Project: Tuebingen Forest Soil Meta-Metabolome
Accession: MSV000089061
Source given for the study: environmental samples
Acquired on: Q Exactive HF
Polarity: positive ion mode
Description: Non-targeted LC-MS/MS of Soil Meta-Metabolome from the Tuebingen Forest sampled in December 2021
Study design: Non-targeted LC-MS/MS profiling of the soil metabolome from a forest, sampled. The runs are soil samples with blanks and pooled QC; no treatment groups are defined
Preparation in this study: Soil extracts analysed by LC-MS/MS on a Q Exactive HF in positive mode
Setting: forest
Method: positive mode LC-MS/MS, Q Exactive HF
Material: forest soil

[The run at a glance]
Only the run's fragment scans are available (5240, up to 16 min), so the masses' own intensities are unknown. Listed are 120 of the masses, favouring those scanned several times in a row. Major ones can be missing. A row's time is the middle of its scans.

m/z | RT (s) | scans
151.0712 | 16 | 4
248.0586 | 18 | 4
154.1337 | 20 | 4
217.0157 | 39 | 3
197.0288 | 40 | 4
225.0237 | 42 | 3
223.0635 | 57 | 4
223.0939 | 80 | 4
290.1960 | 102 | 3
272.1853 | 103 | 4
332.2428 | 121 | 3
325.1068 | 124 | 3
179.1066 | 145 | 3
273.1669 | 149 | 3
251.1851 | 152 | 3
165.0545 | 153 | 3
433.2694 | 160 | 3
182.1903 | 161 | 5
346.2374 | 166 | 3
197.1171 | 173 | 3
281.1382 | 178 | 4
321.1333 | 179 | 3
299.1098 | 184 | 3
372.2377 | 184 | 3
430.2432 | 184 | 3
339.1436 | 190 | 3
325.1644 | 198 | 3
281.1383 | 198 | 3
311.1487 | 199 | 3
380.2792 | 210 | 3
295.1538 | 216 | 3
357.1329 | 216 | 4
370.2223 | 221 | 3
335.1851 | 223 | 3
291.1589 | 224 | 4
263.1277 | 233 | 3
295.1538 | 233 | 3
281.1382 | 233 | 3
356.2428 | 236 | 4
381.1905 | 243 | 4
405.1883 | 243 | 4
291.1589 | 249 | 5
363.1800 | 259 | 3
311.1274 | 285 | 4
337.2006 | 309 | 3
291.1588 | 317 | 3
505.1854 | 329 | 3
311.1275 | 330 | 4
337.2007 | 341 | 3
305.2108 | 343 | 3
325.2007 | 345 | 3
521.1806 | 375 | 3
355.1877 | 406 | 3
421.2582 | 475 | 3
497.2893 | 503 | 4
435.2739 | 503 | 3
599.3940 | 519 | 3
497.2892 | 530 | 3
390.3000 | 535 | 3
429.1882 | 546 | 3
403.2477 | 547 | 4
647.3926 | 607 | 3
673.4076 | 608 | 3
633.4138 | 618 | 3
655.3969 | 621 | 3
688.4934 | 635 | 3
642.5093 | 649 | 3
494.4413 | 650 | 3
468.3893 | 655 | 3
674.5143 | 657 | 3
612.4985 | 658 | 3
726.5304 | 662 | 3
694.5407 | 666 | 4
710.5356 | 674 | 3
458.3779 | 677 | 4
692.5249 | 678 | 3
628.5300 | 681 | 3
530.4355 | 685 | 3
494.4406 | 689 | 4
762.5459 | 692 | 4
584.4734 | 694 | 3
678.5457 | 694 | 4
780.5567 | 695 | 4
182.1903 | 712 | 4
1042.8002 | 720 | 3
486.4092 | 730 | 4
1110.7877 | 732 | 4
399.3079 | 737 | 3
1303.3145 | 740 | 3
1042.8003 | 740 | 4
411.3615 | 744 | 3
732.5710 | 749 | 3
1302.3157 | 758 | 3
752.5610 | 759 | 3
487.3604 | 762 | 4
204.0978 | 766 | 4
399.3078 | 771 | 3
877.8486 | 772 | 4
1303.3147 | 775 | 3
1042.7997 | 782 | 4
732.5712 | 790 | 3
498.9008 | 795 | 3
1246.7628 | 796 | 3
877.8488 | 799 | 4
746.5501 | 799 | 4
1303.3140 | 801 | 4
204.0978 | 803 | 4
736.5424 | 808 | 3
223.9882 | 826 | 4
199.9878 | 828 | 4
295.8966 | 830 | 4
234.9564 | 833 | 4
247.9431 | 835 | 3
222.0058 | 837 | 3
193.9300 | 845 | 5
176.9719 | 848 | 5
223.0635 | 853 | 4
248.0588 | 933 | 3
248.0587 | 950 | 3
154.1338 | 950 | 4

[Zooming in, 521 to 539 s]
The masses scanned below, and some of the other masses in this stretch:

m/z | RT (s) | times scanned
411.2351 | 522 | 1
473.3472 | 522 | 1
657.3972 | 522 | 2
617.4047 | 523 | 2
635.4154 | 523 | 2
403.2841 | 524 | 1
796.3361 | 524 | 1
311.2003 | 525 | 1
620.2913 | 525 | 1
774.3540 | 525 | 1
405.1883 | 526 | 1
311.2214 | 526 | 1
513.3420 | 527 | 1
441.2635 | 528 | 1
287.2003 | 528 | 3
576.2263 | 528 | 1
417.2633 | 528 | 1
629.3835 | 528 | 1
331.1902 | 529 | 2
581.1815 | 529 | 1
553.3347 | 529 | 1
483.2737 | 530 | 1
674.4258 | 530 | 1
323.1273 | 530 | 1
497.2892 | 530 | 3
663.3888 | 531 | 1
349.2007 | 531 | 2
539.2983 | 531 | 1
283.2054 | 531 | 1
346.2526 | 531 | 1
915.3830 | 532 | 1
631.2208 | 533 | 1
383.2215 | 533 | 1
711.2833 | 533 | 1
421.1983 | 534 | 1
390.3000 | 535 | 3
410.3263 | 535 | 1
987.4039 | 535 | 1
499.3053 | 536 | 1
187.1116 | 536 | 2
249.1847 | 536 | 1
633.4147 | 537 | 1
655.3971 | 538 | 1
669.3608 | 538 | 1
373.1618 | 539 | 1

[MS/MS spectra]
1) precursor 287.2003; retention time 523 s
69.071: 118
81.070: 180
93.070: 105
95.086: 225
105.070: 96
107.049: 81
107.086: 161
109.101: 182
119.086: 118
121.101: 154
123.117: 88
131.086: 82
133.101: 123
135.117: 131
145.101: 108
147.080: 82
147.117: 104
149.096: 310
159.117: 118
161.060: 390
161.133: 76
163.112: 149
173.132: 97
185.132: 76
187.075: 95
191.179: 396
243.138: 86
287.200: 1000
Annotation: Composition C19H27O2+; not identified further. Confidence 1.00.
Peaks:
  m/z 69.071 C5H9+
  m/z 81.070 C6H9+
  m/z 93.070 C7H9+
  m/z 95.086 C7H11+
  m/z 105.070 C8H9+
  m/z 107.049 C7H7O+
  m/z 107.086 C8H11+
  m/z 109.101 C8H13+
  m/z 119.086 C9H11+
  m/z 123.117 C9H15+
  m/z 161.060 C10H9O2+
  m/z 161.133 C12H17+
  m/z 163.112 C11H15O+
  m/z 185.132 C14H17+
  m/z 187.075 C12H11O2+
  m/z 191.179 C14H23+
  m/z 243.138 C16H19O2+
  m/z 287.200 precursor

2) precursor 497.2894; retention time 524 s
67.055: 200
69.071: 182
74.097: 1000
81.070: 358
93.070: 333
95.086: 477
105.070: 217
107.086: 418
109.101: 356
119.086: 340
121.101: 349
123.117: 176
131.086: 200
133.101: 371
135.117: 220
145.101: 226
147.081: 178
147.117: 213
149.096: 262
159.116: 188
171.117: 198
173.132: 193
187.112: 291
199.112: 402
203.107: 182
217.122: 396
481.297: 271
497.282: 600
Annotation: Fragments with one fitting formula: 123.117 C9H15+, 119.086 C9H11+, 109.101 C8H13+, 107.086 C8H11+, 105.070 C8H9+, 95.086 C7H11+, 93.070 C7H9+.

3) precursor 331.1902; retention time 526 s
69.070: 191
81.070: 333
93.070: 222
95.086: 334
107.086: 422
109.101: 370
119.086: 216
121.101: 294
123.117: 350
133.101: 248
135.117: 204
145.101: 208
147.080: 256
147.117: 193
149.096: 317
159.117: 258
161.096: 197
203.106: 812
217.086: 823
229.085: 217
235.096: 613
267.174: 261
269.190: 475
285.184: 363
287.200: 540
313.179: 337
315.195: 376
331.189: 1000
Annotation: Composition C20H27O4+; not identified further. Confidence 0.99.
Peaks:
  m/z 69.070 C5H9+
  m/z 81.070 C6H9+
  m/z 93.070 C7H9+
  m/z 95.086 C7H11+
  m/z 107.086 C8H11+
  m/z 109.101 C8H13+
  m/z 119.086 C9H11+
  m/z 123.117 C9H15+
  m/z 161.096 C11H13O+
  m/z 203.106 C13H15O2+
  m/z 217.086 C13H13O3+
  m/z 229.085 C14H13O3+
  m/z 235.096 C13H15O4+
  m/z 267.174 C19H23O+
  m/z 269.190 C19H25O+
  m/z 287.200 C19H27O2+
  m/z 313.179 C20H25O3+
  m/z 331.189 precursor

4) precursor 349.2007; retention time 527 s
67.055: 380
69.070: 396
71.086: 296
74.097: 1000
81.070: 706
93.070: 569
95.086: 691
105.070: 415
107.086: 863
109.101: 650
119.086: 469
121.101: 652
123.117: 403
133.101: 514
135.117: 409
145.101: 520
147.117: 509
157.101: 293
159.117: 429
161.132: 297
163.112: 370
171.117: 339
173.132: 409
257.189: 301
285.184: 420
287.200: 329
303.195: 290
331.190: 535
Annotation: Likely formula C20H28O5 ([M+H]+, ion C20H29O5+). Confidence 0.73.
Peaks:
  m/z 67.055 C5H7+
  m/z 69.070 C5H9+
  m/z 71.086 C5H11+
  m/z 81.070 C6H9+
  m/z 93.070 C7H9+
  m/z 95.086 C7H11+
  m/z 105.070 C8H9+
  m/z 107.086 C8H11+
  m/z 109.101 C8H13+
  m/z 119.086 C9H11+
  m/z 123.117 C9H15+
  m/z 161.132 C12H17+
  m/z 163.112 C11H15O+
  m/z 257.189 C18H25O+
  m/z 285.184 C19H25O2+
  m/z 303.195 C19H27O3+
  m/z 331.190 C20H27O4+

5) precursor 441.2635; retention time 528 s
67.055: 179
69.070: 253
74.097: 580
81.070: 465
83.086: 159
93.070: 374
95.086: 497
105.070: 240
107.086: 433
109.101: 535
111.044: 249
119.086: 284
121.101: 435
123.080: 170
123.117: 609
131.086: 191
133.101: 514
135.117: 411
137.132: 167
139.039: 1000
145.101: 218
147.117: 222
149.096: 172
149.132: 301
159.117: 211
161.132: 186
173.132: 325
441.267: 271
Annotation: Likely formula C27H36O5 ([M+H]+, ion C27H37O5+). Confidence 0.82.
Peaks:
  m/z 67.055 C5H7+
  m/z 69.070 C5H9+
  m/z 81.070 C6H9+
  m/z 83.086 C6H11+
  m/z 93.070 C7H9+
  m/z 95.086 C7H11+
  m/z 105.070 C8H9+
  m/z 107.086 C8H11+
  m/z 109.101 C8H13+
  m/z 111.044 C6H7O2+
  m/z 119.086 C9H11+
  m/z 123.080 C8H11O+
  m/z 123.117 C9H15+
  m/z 137.132 C10H17+
  m/z 139.039 C7H7O3+
  m/z 149.132 C11H17+
  m/z 161.132 C12H17+
  m/z 441.267 precursor

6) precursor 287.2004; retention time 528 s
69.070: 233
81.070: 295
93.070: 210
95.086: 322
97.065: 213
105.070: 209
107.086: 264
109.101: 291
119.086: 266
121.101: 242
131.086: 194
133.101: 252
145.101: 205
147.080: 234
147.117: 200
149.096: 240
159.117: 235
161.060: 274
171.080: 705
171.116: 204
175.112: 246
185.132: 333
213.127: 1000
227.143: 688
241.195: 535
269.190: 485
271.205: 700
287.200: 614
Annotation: Likely formula C19H26O2 ([M+H]+, ion C19H27O2+). Confidence 0.82.
Peaks:
  m/z 69.070 C5H9+
  m/z 81.070 C6H9+
  m/z 93.070 C7H9+
  m/z 95.086 C7H11+
  m/z 97.065 C6H9O+
  m/z 105.070 C8H9+
  m/z 107.086 C8H11+
  m/z 109.101 C8H13+
  m/z 119.086 C9H11+
  m/z 161.060 C10H9O2+
  m/z 171.080 C12H11O+
  m/z 175.112 C12H15O+
  m/z 185.132 C14H17+
  m/z 213.127 C15H17O+
  m/z 227.143 C16H19O+
  m/z 241.195 C18H25+
  m/z 269.190 C19H25O+
  m/z 287.200 precursor

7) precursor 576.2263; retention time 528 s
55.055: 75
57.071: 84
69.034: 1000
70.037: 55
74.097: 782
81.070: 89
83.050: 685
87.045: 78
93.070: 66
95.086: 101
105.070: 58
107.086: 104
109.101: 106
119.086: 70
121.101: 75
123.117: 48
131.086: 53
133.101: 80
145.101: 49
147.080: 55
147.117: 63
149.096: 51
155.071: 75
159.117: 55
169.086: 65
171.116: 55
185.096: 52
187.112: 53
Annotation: Fragments with one fitting formula: 155.071 C8H11O3+, 119.086 C9H11+, 109.101 C8H13+, 107.086 C8H11+, 105.070 C8H9+, 95.086 C7H11+, 93.070 C7H9+, 87.045 C4H7O2+, 83.050 C5H7O+, 81.070 C6H9+.

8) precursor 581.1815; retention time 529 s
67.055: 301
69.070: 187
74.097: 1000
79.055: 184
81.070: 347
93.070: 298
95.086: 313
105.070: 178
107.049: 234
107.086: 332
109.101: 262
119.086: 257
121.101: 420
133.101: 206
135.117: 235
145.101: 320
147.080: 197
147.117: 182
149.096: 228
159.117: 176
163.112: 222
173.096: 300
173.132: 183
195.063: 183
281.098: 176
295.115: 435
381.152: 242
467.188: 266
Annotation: Fragments with one fitting formula: 163.112 C11H15O+, 119.086 C9H11+, 109.101 C8H13+, 107.086 C8H11+, 107.049 C7H7O+, 105.070 C8H9+, 95.086 C7H11+, 93.070 C7H9+, 81.070 C6H9+.

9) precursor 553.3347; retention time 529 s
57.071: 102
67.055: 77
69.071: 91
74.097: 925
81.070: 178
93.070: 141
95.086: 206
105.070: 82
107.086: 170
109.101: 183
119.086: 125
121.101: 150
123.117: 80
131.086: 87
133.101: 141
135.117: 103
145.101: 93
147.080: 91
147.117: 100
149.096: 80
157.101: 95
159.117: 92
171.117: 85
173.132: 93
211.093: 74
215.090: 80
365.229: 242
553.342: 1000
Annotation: Fragments with one fitting formula: 123.117 C9H15+, 119.086 C9H11+, 109.101 C8H13+, 107.086 C8H11+, 105.070 C8H9+, 95.086 C7H11+, 93.070 C7H9+, 81.070 C6H9+.

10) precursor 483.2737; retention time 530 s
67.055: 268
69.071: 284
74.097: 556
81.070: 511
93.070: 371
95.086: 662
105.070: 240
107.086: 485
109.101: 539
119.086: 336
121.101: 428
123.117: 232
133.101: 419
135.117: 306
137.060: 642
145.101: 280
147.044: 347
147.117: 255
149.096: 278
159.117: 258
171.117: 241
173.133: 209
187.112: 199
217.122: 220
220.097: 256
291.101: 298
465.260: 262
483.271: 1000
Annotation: Fragments with one fitting formula: 123.117 C9H15+, 119.086 C9H11+, 109.101 C8H13+, 107.086 C8H11+, 105.070 C8H9+, 95.086 C7H11+, 93.070 C7H9+, 81.070 C6H9+.

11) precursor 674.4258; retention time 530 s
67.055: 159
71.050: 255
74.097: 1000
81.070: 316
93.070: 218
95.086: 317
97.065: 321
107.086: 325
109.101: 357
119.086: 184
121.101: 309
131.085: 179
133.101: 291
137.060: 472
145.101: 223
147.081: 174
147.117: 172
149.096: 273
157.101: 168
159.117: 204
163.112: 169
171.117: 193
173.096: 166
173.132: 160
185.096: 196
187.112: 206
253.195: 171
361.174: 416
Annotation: Tentative composition C36H61NNaO9+. Another ion of the same compound would help confirm this. Confidence 0.82.
Peaks:
  m/z 67.055 C5H7+
  m/z 71.050 C4H7O+
  m/z 74.097 C4H12N+
  m/z 81.070 C6H9+
  m/z 93.070 C7H9+
  m/z 95.086 C7H11+
  m/z 97.065 C6H9O+
  m/z 107.086 C8H11+
  m/z 109.101 C8H13+
  m/z 119.086 C9H11+
  m/z 137.060 C8H9O2+
  m/z 163.112 C11H15O+
  m/z 173.096 C12H13O+
  m/z 185.096 C13H13O+
  m/z 187.112 C13H15O+
  m/z 253.195 C19H25+
  m/z 361.174 C16H27NO8+•

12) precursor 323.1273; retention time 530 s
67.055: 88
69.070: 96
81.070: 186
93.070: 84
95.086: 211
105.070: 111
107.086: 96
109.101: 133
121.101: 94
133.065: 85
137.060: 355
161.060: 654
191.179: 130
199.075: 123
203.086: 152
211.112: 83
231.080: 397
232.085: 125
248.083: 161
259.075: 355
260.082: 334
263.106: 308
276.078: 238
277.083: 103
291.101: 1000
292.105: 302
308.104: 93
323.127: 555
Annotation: Composition C20H19O4+; not identified further. Confidence 1.00.
Peaks:
  m/z 67.055 C5H7+
  m/z 69.070 C5H9+
  m/z 81.070 C6H9+
  m/z 93.070 C7H9+
  m/z 95.086 C7H11+
  m/z 105.070 C8H9+
  m/z 107.086 C8H11+
  m/z 109.101 C8H13+
  m/z 133.065 C9H9O+
  m/z 137.060 C8H9O2+
  m/z 161.060 C10H9O2+
  m/z 199.075 C13H11O2+
  m/z 203.086 C16H11+
  m/z 211.112 C15H15O+
  m/z 231.080 C17H11O+
  m/z 248.083 C17H12O2+•
  m/z 259.075 C18H11O2+
  m/z 263.106 C18H15O2+
  m/z 276.078 C18H12O3+•
  m/z 291.101 C19H15O3+
  m/z 323.127 precursor

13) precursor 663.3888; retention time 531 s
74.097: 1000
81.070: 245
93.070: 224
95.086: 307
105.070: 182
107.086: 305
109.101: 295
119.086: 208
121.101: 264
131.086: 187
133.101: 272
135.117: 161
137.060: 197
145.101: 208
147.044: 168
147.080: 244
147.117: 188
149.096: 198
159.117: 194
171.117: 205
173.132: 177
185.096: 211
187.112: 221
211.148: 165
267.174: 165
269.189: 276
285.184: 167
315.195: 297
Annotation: Fragments with one fitting formula: 137.060 C8H9O2+, 119.086 C9H11+, 109.101 C8H13+, 107.086 C8H11+, 105.070 C8H9+, 95.086 C7H11+, 93.070 C7H9+, 81.070 C6H9+.

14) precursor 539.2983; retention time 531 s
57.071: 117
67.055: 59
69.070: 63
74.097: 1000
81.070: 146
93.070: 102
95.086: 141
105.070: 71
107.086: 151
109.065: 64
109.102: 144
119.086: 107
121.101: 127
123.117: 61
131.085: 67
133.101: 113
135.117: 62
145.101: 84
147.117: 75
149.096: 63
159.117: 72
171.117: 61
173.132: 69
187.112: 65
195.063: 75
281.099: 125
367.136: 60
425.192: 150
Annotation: Tentative composition C30H44NaO7+. Another ion of the same compound would help confirm this. Confidence 0.75.
Peaks:
  m/z 57.071 C4H9+
  m/z 67.055 C5H7+
  m/z 69.070 C5H9+
  m/z 81.070 C6H9+
  m/z 93.070 C7H9+
  m/z 95.086 C7H11+
  m/z 105.070 C8H9+
  m/z 107.086 C8H11+
  m/z 109.065 C7H9O+
  m/z 109.102 C8H13+
  m/z 119.086 C9H11+
  m/z 123.117 C9H15+
  m/z 187.112 C13H15O+
  m/z 195.063 C8H12NaO4+
  m/z 281.099 C12H18NaO6+

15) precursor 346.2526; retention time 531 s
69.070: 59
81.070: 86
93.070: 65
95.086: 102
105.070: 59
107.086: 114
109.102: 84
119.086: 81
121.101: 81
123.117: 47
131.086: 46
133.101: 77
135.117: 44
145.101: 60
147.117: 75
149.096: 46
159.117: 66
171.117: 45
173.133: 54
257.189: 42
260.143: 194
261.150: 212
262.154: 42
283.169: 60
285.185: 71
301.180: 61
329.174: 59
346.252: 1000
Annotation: Fragments with one fitting formula: 123.117 C9H15+, 119.086 C9H11+, 109.102 C8H13+, 107.086 C8H11+, 105.070 C8H9+, 95.086 C7H11+, 93.070 C7H9+, 81.070 C6H9+.

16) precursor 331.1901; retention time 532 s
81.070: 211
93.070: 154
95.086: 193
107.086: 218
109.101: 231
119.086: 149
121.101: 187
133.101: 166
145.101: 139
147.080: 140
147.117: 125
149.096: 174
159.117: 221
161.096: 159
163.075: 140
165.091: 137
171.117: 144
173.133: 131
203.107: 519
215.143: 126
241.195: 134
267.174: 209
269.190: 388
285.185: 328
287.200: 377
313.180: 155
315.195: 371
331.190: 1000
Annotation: Composition C20H27O4+; not identified further. Confidence 1.00.
Peaks:
  m/z 81.070 C6H9+
  m/z 93.070 C7H9+
  m/z 95.086 C7H11+
  m/z 107.086 C8H11+
  m/z 109.101 C8H13+
  m/z 119.086 C9H11+
  m/z 161.096 C11H13O+
  m/z 163.075 C10H11O2+
  m/z 165.091 C10H13O2+
  m/z 203.107 C13H15O2+
  m/z 215.143 C15H19O+
  m/z 241.195 C18H25+
  m/z 267.174 C19H23O+
  m/z 269.190 C19H25O+
  m/z 285.185 C19H25O2+
  m/z 287.200 C19H27O2+
  m/z 313.180 C20H25O3+
  m/z 331.190 precursor

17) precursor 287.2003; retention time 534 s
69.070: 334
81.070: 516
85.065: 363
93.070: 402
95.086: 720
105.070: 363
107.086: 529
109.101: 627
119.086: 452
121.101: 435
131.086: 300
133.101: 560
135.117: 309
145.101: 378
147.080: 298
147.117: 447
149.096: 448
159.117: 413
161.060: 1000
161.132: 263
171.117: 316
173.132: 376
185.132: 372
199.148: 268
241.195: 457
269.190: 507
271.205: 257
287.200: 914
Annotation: Composition C19H27O2+; not identified further. Confidence 1.00.
Peaks:
  m/z 69.070 C5H9+
  m/z 81.070 C6H9+
  m/z 85.065 C5H9O+
  m/z 93.070 C7H9+
  m/z 95.086 C7H11+
  m/z 105.070 C8H9+
  m/z 107.086 C8H11+
  m/z 109.101 C8H13+
  m/z 119.086 C9H11+
  m/z 161.060 C10H9O2+
  m/z 161.132 C12H17+
  m/z 185.132 C14H17+
  m/z 199.148 C15H19+
  m/z 241.195 C18H25+
  m/z 269.190 C19H25O+
  m/z 287.200 precursor

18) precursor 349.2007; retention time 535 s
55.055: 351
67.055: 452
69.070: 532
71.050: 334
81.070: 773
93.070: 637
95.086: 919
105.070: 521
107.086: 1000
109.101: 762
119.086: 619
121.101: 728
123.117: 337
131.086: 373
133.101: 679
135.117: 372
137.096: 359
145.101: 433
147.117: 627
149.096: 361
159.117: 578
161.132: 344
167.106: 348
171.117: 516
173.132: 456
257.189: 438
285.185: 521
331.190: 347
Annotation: Likely formula C20H28O5 ([M+H]+, ion C20H29O5+). Confidence 0.84.
Peaks:
  m/z 55.055 C4H7+
  m/z 67.055 C5H7+
  m/z 69.070 C5H9+
  m/z 71.050 C4H7O+
  m/z 81.070 C6H9+
  m/z 93.070 C7H9+
  m/z 95.086 C7H11+
  m/z 105.070 C8H9+
  m/z 107.086 C8H11+
  m/z 109.101 C8H13+
  m/z 119.086 C9H11+
  m/z 123.117 C9H15+
  m/z 137.096 C9H13O+
  m/z 161.132 C12H17+
  m/z 167.106 C10H15O2+
  m/z 285.185 C19H25O2+
  m/z 331.190 C20H27O4+

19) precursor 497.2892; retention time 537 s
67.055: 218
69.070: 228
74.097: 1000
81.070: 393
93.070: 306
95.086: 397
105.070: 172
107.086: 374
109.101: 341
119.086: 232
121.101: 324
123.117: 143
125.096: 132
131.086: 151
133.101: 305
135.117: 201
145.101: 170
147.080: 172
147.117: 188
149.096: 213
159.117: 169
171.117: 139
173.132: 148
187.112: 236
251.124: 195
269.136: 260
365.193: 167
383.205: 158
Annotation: Tentative composition C30H41O6+. Another ion of the same compound would help confirm this. Confidence 0.77.
Peaks:
  m/z 67.055 C5H7+
  m/z 69.070 C5H9+
  m/z 81.070 C6H9+
  m/z 93.070 C7H9+
  m/z 95.086 C7H11+
  m/z 105.070 C8H9+
  m/z 107.086 C8H11+
  m/z 109.101 C8H13+
  m/z 119.086 C9H11+
  m/z 123.117 C9H15+
  m/z 125.096 C8H13O+
  m/z 187.112 C13H15O+

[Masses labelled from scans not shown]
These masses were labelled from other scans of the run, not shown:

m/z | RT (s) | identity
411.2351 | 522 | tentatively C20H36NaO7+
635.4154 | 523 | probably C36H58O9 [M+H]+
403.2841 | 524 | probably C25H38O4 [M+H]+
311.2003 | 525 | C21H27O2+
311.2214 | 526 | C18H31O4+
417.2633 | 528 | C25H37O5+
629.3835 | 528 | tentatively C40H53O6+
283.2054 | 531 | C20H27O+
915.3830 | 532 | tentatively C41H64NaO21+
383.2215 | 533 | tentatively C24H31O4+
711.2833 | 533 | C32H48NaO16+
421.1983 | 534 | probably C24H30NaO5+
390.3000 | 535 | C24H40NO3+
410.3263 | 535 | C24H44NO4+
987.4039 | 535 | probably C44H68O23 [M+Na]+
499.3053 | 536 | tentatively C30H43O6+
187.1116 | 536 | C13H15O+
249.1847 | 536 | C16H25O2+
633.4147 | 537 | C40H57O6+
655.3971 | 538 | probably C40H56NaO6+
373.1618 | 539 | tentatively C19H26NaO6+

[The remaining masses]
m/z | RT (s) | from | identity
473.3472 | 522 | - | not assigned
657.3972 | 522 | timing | probably [M+Na]+ of the molecule that gives 635.4154 (C36H58O9)
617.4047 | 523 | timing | probably [M+H-H2O]+ of the molecule that gives 635.4154 (C36H58O9)
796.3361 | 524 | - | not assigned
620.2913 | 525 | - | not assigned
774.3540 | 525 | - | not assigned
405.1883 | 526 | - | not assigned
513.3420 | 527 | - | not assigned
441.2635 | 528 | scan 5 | probably C27H36O5 [M+H]+
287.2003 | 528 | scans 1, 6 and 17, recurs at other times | probably C19H26O2 [M+H]+ (perhaps background, or a peak's tail)
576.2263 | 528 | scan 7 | not assigned
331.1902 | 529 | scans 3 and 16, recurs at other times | C20H27O4+ (perhaps background, or a peak's tail)
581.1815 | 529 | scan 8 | not assigned
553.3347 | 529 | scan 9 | not assigned
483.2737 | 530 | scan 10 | not assigned
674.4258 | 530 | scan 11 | tentatively C36H61NNaO9+
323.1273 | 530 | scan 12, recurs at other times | C20H19O4+ (perhaps background, or a peak's tail)
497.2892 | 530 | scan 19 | tentatively C30H41O6+
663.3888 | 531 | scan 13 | not assigned
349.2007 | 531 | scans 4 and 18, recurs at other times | probably C20H28O5 [M+H]+ (perhaps background, or a peak's tail)
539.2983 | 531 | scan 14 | tentatively C30H44NaO7+
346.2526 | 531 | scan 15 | not assigned
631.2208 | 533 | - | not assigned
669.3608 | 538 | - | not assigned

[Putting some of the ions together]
- At 523 s, 3 masses probably come from one molecule, C36H58O9: 635.4154 [M+H]+, 657.3972 [M+Na]+ and 617.4047 [M+H-H2O]+.